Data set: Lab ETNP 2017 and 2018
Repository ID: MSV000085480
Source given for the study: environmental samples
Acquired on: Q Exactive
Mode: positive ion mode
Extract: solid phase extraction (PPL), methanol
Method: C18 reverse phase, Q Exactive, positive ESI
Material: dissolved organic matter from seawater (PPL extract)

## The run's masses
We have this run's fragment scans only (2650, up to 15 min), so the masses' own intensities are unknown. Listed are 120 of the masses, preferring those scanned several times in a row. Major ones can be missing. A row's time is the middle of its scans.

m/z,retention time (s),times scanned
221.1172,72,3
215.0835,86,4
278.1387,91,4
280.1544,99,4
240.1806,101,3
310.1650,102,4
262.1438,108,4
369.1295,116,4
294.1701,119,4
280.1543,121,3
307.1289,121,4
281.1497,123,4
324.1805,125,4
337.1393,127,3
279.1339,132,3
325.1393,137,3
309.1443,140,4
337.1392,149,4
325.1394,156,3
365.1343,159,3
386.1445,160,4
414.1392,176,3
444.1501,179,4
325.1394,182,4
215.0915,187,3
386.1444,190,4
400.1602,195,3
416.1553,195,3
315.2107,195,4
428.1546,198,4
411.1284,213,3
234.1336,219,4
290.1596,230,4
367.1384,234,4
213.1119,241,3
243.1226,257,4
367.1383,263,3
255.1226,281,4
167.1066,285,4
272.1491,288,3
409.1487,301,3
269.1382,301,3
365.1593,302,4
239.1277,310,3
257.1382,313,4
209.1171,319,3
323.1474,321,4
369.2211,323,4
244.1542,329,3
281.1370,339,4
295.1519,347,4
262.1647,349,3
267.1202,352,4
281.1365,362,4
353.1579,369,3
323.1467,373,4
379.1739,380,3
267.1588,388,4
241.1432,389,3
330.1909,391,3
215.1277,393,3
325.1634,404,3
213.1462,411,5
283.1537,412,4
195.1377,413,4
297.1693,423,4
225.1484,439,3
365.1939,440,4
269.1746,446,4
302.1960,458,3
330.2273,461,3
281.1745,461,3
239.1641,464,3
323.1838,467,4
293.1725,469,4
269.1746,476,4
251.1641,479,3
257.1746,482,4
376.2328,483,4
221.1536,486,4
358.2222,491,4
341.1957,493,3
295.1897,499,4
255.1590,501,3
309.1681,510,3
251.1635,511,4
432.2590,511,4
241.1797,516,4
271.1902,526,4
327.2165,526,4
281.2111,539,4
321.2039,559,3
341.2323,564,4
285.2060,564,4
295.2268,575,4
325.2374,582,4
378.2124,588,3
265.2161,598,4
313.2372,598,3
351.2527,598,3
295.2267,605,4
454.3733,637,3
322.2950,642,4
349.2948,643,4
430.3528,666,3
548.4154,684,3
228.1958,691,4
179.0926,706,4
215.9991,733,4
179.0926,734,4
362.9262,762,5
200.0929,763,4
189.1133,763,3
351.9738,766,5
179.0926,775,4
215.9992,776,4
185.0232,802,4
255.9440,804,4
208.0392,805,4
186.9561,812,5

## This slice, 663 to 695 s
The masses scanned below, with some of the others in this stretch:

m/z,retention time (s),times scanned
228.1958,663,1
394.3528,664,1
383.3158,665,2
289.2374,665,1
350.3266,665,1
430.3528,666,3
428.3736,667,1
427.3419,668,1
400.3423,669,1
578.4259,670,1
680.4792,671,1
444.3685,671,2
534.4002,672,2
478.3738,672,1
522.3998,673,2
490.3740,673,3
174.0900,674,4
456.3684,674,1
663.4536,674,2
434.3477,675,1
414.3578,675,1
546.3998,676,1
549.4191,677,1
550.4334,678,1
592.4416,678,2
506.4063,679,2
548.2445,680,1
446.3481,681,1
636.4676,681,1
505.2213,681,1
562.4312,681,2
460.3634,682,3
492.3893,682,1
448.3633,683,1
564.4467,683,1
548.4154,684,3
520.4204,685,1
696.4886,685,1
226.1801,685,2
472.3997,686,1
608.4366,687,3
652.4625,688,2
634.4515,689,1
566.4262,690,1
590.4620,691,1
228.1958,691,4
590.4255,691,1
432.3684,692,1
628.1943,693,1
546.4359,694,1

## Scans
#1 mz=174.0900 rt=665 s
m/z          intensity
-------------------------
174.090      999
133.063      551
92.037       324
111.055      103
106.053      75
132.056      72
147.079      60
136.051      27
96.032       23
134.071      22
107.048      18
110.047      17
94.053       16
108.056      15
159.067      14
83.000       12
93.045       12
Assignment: Losses from the precursor: HCN to 147.079. By mass alone: 132.056 C7H6N3+.

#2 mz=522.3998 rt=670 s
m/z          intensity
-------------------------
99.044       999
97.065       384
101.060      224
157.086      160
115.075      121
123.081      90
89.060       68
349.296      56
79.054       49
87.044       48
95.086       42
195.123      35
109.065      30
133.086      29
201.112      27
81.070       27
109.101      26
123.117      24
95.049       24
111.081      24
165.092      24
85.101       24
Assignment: C27H56NO8+; most likely C27H52O8 as [M+NH4]+. No structure assigned. This scan alone may not settle the call. Confidence 0.90.
Peak assignments: 79.054 C6H7+ | 87.044 C4H7O2+ | 95.086 C7H11+ | 97.065 C6H9O+ | 99.044 C5H7O2+ | 101.060 C5H9O2+ | 115.075 C6H11O2+ | 157.086 C8H13O3+ | 349.296 C19H41O5+ loss of C8H15NO3

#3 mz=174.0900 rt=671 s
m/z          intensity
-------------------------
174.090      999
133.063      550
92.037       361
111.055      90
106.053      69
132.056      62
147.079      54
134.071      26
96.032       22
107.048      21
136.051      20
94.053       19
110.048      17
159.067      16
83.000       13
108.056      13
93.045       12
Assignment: By mass alone: 132.056 C7H6N3+.

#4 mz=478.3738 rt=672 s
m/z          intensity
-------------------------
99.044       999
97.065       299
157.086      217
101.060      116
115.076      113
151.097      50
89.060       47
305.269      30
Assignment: Ion formula probably C25H52NO7+. This ion alone may not settle the call. Confidence 0.82.
Peak assignments: 97.065 C6H9O+ | 99.044 C5H7O2+ | 101.060 C5H9O2+ | 115.076 C6H11O2+ | 151.097 C6H15O4+ | 157.086 C8H13O3+

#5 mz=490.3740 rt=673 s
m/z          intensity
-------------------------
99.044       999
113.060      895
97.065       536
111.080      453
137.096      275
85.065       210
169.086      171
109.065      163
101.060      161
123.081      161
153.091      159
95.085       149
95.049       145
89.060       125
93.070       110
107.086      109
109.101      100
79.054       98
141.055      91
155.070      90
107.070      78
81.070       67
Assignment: Ion formula probably C26H52NO7+. Confidence 0.53.
Peak assignments: 79.054 C6H7+ | 81.070 C6H9+ | 85.065 C5H9O+ | 93.070 C7H9+ | 95.049 C6H7O+ | 95.085 C7H11+ | 97.065 C6H9O+ | 99.044 C5H7O2+ | 101.060 C5H9O2+ | 107.070 C4H11O3+ | 107.086 C8H11+ | 109.065 C7H9O+ | 109.101 C8H13+ | 111.080 C7H11O+ | 113.060 C6H9O2+ | 141.055 C7H9O3+ | 153.091 C9H13O2+ | 155.070 C8H11O3+ | 169.086 C9H13O3+

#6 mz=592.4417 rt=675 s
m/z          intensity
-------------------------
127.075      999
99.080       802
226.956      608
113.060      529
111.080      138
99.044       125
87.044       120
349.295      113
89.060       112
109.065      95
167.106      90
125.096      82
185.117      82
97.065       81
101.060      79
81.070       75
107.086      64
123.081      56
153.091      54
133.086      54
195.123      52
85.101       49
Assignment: Ion formula probably C31H62NO9+. This ion alone may not settle the call. Confidence 0.88.
Peak assignments: 81.070 C6H9+ | 85.101 C6H13+ | 87.044 C4H7O2+ | 97.065 C6H9O+ | 99.044 C5H7O2+ | 99.080 C6H11O+ | 101.060 C5H9O2+ | 107.086 C8H11+ | 109.065 C7H9O+ | 111.080 C7H11O+ | 113.060 C6H9O2+ | 125.096 C8H13O+ | 127.075 C7H11O2+ | 153.091 C9H13O2+ | 167.106 C10H15O2+ | 185.117 C10H17O3+ | 195.123 C8H19O5+ | 349.295 C19H41O5+

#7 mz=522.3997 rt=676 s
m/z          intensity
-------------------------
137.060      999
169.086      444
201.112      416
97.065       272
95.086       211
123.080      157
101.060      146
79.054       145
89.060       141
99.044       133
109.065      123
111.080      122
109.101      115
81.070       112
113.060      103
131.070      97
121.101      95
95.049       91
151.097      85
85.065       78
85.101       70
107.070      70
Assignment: C27H56NO8+; most likely C27H52O8 as [M+NH4]+. No structure assigned. Confidence 0.94.
Peak assignments: 79.054 C6H7+ | 81.070 C6H9+ | 85.065 C5H9O+ | 85.101 C6H13+ | 95.049 C6H7O+ | 95.086 C7H11+ | 97.065 C6H9O+ | 99.044 C5H7O2+ | 101.060 C5H9O2+ | 107.070 C4H11O3+ | 109.065 C7H9O+ | 109.101 C8H13+ | 111.080 C7H11O+ | 113.060 C6H9O2+ | 131.070 C6H11O3+ | 137.060 C8H9O2+ | 151.097 C6H15O4+ | 169.086 C9H13O3+ | 201.112 C10H17O4+

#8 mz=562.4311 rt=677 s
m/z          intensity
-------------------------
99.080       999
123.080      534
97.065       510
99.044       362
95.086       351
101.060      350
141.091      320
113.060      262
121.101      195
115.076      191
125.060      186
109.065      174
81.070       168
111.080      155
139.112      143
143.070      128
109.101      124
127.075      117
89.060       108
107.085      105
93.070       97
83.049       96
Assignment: Ion formula probably C30H60NO8+. This ion alone may not settle the call. Confidence 0.86.
Peak assignments: 81.070 C6H9+ | 83.049 C5H7O+ | 93.070 C7H9+ | 95.086 C7H11+ | 97.065 C6H9O+ | 99.044 C5H7O2+ | 99.080 C6H11O+ | 101.060 C5H9O2+ | 107.085 C8H11+ | 109.065 C7H9O+ | 109.101 C8H13+ | 111.080 C7H11O+ | 113.060 C6H9O2+ | 115.076 C6H11O2+ | 125.060 C7H9O2+ | 127.075 C7H11O2+ | 139.112 C9H15O+ | 141.091 C8H13O2+ | 143.070 C7H11O3+

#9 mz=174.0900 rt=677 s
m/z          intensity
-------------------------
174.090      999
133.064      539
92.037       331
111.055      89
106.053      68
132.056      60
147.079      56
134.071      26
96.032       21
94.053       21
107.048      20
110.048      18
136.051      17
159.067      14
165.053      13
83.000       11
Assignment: Losses from the precursor: HCN to 147.079. By mass alone: 132.056 C7H6N3+.

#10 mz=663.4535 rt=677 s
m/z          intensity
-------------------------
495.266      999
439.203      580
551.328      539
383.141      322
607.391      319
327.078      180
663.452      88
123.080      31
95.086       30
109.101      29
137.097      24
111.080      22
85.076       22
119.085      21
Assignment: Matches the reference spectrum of Tris(2,4-di-tert-butylphenyl)phosphate. Formula C42H63O4P, ion [M+H]+, structure CC(C)(C)c1ccc(OP(=O)(Oc2ccc(C(C)(C)C)cc2C(C)(C)C)Oc2ccc(C(C)(C)C)cc2C(C)(C)C)c(C(C)(C)C)c1.
Peak assignments: 383.141 C22H24O4P+ | 439.203 C26H32O4P+ | 495.266 C30H40O4P+ loss of C12H24 | 551.328 C34H48O4P+ loss of C8H16 | 607.391 C38H56O4P+ loss of C4H8 | 663.452 precursor

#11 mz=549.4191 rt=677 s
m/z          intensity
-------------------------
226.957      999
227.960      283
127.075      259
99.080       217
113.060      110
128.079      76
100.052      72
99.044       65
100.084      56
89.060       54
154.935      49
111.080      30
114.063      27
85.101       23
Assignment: By mass alone: 127.075 C7H11O2+, 113.060 C6H9O2+, 99.080 C6H11O+, 99.044 C5H7O2+, 89.060 C4H9O2+.

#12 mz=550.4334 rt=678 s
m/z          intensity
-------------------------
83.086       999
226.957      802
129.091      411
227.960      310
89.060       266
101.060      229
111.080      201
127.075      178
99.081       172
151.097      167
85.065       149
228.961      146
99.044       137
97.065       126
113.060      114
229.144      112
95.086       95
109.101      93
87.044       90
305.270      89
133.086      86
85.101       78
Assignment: By mass alone: 151.097 C6H15O4+, 129.091 C7H13O2+, 127.075 C7H11O2+, 113.060 C6H9O2+, 111.080 C7H11O+, 109.101 C8H13+, 101.060 C5H9O2+, 99.081 C6H11O+, 99.044 C5H7O2+, 97.065 C6H9O+, 95.086 C7H11+, 89.060 C4H9O2+, 87.044 C4H7O2+, 85.101 C6H13+, 85.065 C5H9O+, 83.086 C6H11+.

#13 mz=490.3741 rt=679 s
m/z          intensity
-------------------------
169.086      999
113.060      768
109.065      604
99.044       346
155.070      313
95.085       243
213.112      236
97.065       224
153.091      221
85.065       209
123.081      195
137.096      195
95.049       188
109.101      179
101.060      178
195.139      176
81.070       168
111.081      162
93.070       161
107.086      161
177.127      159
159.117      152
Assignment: Ion formula probably C26H52NO7+. Confidence 0.53.
Peak assignments: 81.070 C6H9+ | 85.065 C5H9O+ | 93.070 C7H9+ | 95.049 C6H7O+ | 95.085 C7H11+ | 97.065 C6H9O+ | 99.044 C5H7O2+ | 101.060 C5H9O2+ | 107.086 C8H11+ | 109.065 C7H9O+ | 109.101 C8H13+ | 111.081 C7H11O+ | 113.060 C6H9O2+ | 153.091 C9H13O2+ | 155.070 C8H11O3+ | 159.117 C12H15+ | 169.086 C9H13O3+ | 177.127 C12H17O+ | 195.139 C12H19O2+ | 213.112 C11H17O4+

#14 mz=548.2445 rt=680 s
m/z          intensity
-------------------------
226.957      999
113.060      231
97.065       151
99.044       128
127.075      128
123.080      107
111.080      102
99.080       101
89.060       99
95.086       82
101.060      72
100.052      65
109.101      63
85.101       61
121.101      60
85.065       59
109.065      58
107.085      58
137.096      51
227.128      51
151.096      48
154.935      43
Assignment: By mass alone: 127.075 C7H11O2+, 113.060 C6H9O2+, 111.080 C7H11O+, 109.101 C8H13+, 109.065 C7H9O+, 107.085 C8H11+, 101.060 C5H9O2+, 99.080 C6H11O+, 99.044 C5H7O2+, 97.065 C6H9O+, 95.086 C7H11+, 89.060 C4H9O2+, 85.101 C6H13+, 85.065 C5H9O+.

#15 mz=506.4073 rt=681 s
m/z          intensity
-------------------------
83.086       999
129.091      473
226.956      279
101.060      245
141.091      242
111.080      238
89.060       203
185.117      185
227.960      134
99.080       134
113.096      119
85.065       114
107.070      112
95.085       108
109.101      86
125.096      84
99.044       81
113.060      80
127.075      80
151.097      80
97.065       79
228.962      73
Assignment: By mass alone: 151.097 C6H15O4+, 141.091 C8H13O2+, 129.091 C7H13O2+, 127.075 C7H11O2+, 125.096 C8H13O+, 113.096 C7H13O+, 113.060 C6H9O2+, 111.080 C7H11O+, 109.101 C8H13+, 107.070 C4H11O3+, 101.060 C5H9O2+, 99.080 C6H11O+, 99.044 C5H7O2+, 97.065 C6H9O+, 95.085 C7H11+, 89.060 C4H9O2+, 85.065 C5H9O+, 83.086 C6H11+.

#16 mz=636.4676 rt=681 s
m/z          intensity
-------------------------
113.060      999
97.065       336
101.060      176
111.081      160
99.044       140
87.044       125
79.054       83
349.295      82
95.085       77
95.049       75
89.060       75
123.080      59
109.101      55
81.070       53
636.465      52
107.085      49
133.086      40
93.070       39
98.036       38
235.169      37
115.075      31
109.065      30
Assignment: C33H66NO10+; most likely C33H62O10 as [M+NH4]+. No structure assigned. Confidence 0.84.
Peak assignments: 79.054 C6H7+ | 81.070 C6H9+ | 87.044 C4H7O2+ | 89.060 C4H9O2+ | 95.049 C6H7O+ | 95.085 C7H11+ | 97.065 C6H9O+ | 99.044 C5H7O2+ | 101.060 C5H9O2+ | 107.085 C8H11+ | 109.101 C8H13+ | 111.081 C7H11O+ | 113.060 C6H9O2+ | 349.295 C19H41O5+ | 636.465 precursor

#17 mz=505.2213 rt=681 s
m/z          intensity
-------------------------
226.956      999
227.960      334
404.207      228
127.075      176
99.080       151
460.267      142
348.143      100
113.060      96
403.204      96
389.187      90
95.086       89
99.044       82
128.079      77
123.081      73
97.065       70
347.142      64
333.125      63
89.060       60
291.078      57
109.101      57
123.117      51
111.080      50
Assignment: By mass alone: 127.075 C7H11O2+, 113.060 C6H9O2+, 109.101 C8H13+, 99.080 C6H11O+, 99.044 C5H7O2+, 97.065 C6H9O+, 95.086 C7H11+, 89.060 C4H9O2+.

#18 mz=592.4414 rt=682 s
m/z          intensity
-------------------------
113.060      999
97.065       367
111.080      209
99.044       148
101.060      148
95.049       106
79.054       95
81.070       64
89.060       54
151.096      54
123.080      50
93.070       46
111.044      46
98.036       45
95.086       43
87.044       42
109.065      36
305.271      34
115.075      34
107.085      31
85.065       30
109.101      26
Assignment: Ranked ion formulas (unconfirmed): C31H62NO9+ 0.82. If C31H62NO9+: assigned product ions: 151.096 C6H15O4+, 113.060 C6H9O2+, 111.080 C7H11O+, 111.044 C6H7O2+, 101.060 C5H9O2+, 99.044 C5H7O2+, 97.065 C6H9O+, 95.086 C7H11+, 95.049 C6H7O+, 93.070 C7H9+, 87.044 C4H7O2+, 81.070 C6H9+, 79.054 C6H7+.

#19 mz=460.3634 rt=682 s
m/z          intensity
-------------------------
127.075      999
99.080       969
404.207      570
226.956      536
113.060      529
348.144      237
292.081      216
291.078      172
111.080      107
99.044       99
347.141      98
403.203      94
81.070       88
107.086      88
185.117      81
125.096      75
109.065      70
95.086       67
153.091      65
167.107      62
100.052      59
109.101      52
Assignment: C25H50NO6+; most likely C25H46O6 as [M+NH4]+. No structure assigned. This scan alone may not settle the call. Confidence 0.72.
Peak assignments: 81.070 C6H9+ | 95.086 C7H11+ | 99.044 C5H7O2+ | 99.080 C6H11O+ | 107.086 C8H11+ | 109.065 C7H9O+ | 109.101 C8H13+ | 111.080 C7H11O+ | 113.060 C6H9O2+ | 125.096 C8H13O+ | 127.075 C7H11O2+ | 153.091 C9H13O2+ | 167.107 C10H15O2+ | 185.117 C10H17O3+

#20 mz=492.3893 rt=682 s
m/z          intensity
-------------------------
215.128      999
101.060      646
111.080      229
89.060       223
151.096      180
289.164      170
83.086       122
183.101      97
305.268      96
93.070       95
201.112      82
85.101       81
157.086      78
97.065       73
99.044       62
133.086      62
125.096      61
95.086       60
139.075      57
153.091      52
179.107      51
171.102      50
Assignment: Ranked ion formulas (unconfirmed): C26H54NO7+ 0.64. Top candidate: [M+NH4]+ of C26H50O7. If C26H54NO7+: assigned ions: 215.128 C11H19O4+, 201.112 C10H17O4+, 183.101 C10H15O3+, 179.107 C11H15O2+, 171.102 C9H15O3+, 157.086 C8H13O3+, 153.091 C9H13O2+, 151.096 C6H15O4+, 139.075 C8H11O2+, 125.096 C8H13O+, 111.080 C7H11O+, 101.060 C5H9O2+, 99.044 C5H7O2+, 97.065 C6H9O+, 95.086 C7H11+, 93.070 C7H9+, 85.101 C6H13+, 83.086 C6H11+.

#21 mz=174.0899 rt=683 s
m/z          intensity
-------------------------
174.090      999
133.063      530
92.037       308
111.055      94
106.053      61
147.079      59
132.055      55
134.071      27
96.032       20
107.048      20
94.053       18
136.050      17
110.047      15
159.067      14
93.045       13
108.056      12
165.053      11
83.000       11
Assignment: Losses from the precursor: HCN to 147.079. By mass alone: 134.071 C7H8N3+, 132.055 C7H6N3+.

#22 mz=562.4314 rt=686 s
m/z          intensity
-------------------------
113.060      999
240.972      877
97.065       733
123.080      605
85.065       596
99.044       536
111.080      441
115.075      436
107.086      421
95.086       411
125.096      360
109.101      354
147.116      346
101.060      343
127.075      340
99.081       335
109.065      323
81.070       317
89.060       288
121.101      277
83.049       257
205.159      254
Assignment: By mass alone: 147.116 C11H15+, 127.075 C7H11O2+, 125.096 C8H13O+, 115.075 C6H11O2+, 113.060 C6H9O2+, 111.080 C7H11O+, 109.101 C8H13+, 109.065 C7H9O+, 107.086 C8H11+, 101.060 C5H9O2+, 99.081 C6H11O+, 99.044 C5H7O2+, 97.065 C6H9O+, 95.086 C7H11+, 89.060 C4H9O2+, 85.065 C5H9O+, 83.049 C5H7O+, 81.070 C6H9+.

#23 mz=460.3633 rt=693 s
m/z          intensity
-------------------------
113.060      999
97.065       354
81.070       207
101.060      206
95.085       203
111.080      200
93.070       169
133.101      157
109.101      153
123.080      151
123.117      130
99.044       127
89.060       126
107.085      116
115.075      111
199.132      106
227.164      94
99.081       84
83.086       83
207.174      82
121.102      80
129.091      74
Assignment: Ion formula probably C25H50NO6+. Confidence 0.54.
Peak assignments: 81.070 C6H9+ | 83.086 C6H11+ | 93.070 C7H9+ | 95.085 C7H11+ | 97.065 C6H9O+ | 99.044 C5H7O2+ | 99.081 C6H11O+ | 101.060 C5H9O2+ | 107.085 C8H11+ | 109.101 C8H13+ | 111.080 C7H11O+ | 113.060 C6H9O2+ | 115.075 C6H11O2+ | 129.091 C7H13O2+ | 199.132 C11H19O3+ | 207.174 C14H23O+ | 227.164 C13H23O3+

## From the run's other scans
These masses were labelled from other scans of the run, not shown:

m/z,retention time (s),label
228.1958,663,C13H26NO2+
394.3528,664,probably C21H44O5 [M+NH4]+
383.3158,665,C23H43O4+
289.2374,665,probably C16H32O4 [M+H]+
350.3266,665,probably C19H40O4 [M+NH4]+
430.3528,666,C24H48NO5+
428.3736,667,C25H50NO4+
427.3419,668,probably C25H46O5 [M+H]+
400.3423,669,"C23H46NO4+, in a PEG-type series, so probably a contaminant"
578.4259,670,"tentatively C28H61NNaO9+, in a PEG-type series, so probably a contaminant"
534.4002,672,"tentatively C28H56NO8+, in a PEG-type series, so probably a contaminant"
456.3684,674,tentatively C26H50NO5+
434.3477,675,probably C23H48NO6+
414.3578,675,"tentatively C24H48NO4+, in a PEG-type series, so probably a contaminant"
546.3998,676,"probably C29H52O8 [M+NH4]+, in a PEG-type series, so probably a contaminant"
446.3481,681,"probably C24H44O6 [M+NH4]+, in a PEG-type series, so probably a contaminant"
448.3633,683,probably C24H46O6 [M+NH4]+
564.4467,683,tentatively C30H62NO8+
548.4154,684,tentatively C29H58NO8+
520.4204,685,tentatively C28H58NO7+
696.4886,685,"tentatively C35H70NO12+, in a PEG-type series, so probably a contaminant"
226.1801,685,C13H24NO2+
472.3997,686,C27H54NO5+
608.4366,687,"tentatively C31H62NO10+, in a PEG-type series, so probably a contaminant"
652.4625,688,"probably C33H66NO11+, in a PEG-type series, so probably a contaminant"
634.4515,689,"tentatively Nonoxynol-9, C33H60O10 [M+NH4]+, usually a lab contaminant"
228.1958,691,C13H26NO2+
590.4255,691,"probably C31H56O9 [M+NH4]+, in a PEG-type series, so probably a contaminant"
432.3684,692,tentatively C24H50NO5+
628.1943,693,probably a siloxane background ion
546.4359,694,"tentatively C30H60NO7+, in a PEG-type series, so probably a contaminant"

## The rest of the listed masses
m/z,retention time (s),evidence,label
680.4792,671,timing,"probably [M+NH4]+ of the molecule that gives 663.4536 (putatively Tris(2,4-di-tert-butylphenyl)phosphate), usually a lab contaminant"
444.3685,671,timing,probably [M+NH4]+ of the molecule that gives 427.3419 (C25H46O5)
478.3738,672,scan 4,tentatively C25H52NO7+
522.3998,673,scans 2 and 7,probably C27H52O8 [M+NH4]+
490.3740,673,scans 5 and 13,"tentatively C26H52NO7+, in a PEG-type series, so probably a contaminant"
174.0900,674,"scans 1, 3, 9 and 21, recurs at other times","not assigned (perhaps background, or a peak's tail)"
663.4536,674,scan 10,"putatively Tris(2,4-di-tert-butylphenyl)phosphate, C42H63O4P [M+H]+, usually a lab contaminant"
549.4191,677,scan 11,not assigned
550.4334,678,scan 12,not assigned
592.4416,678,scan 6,tentatively C31H62NO9+
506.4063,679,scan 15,not assigned
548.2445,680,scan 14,not assigned
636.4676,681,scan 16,probably C33H62O10 [M+NH4]+
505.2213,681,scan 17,not assigned
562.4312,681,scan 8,tentatively C30H60NO8+
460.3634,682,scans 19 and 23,probably C25H46O6 [M+NH4]+
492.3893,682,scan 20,not assigned
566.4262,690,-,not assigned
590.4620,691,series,"likely an ethoxylated polymer, one of a series 44.026 Da apart in neutral mass"

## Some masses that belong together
- At 668 s, 2 masses probably come from one molecule, C25H46O5: 427.3419 [M+H]+ and 444.3685 [M+NH4]+.
- At 674 s, 2 masses probably come from one molecule, putatively Tris(2,4-di-tert-butylphenyl)phosphate (C42H63O4P), usually a lab contaminant: 663.4536 [M+H]+ and 680.4792 [M+NH4]+.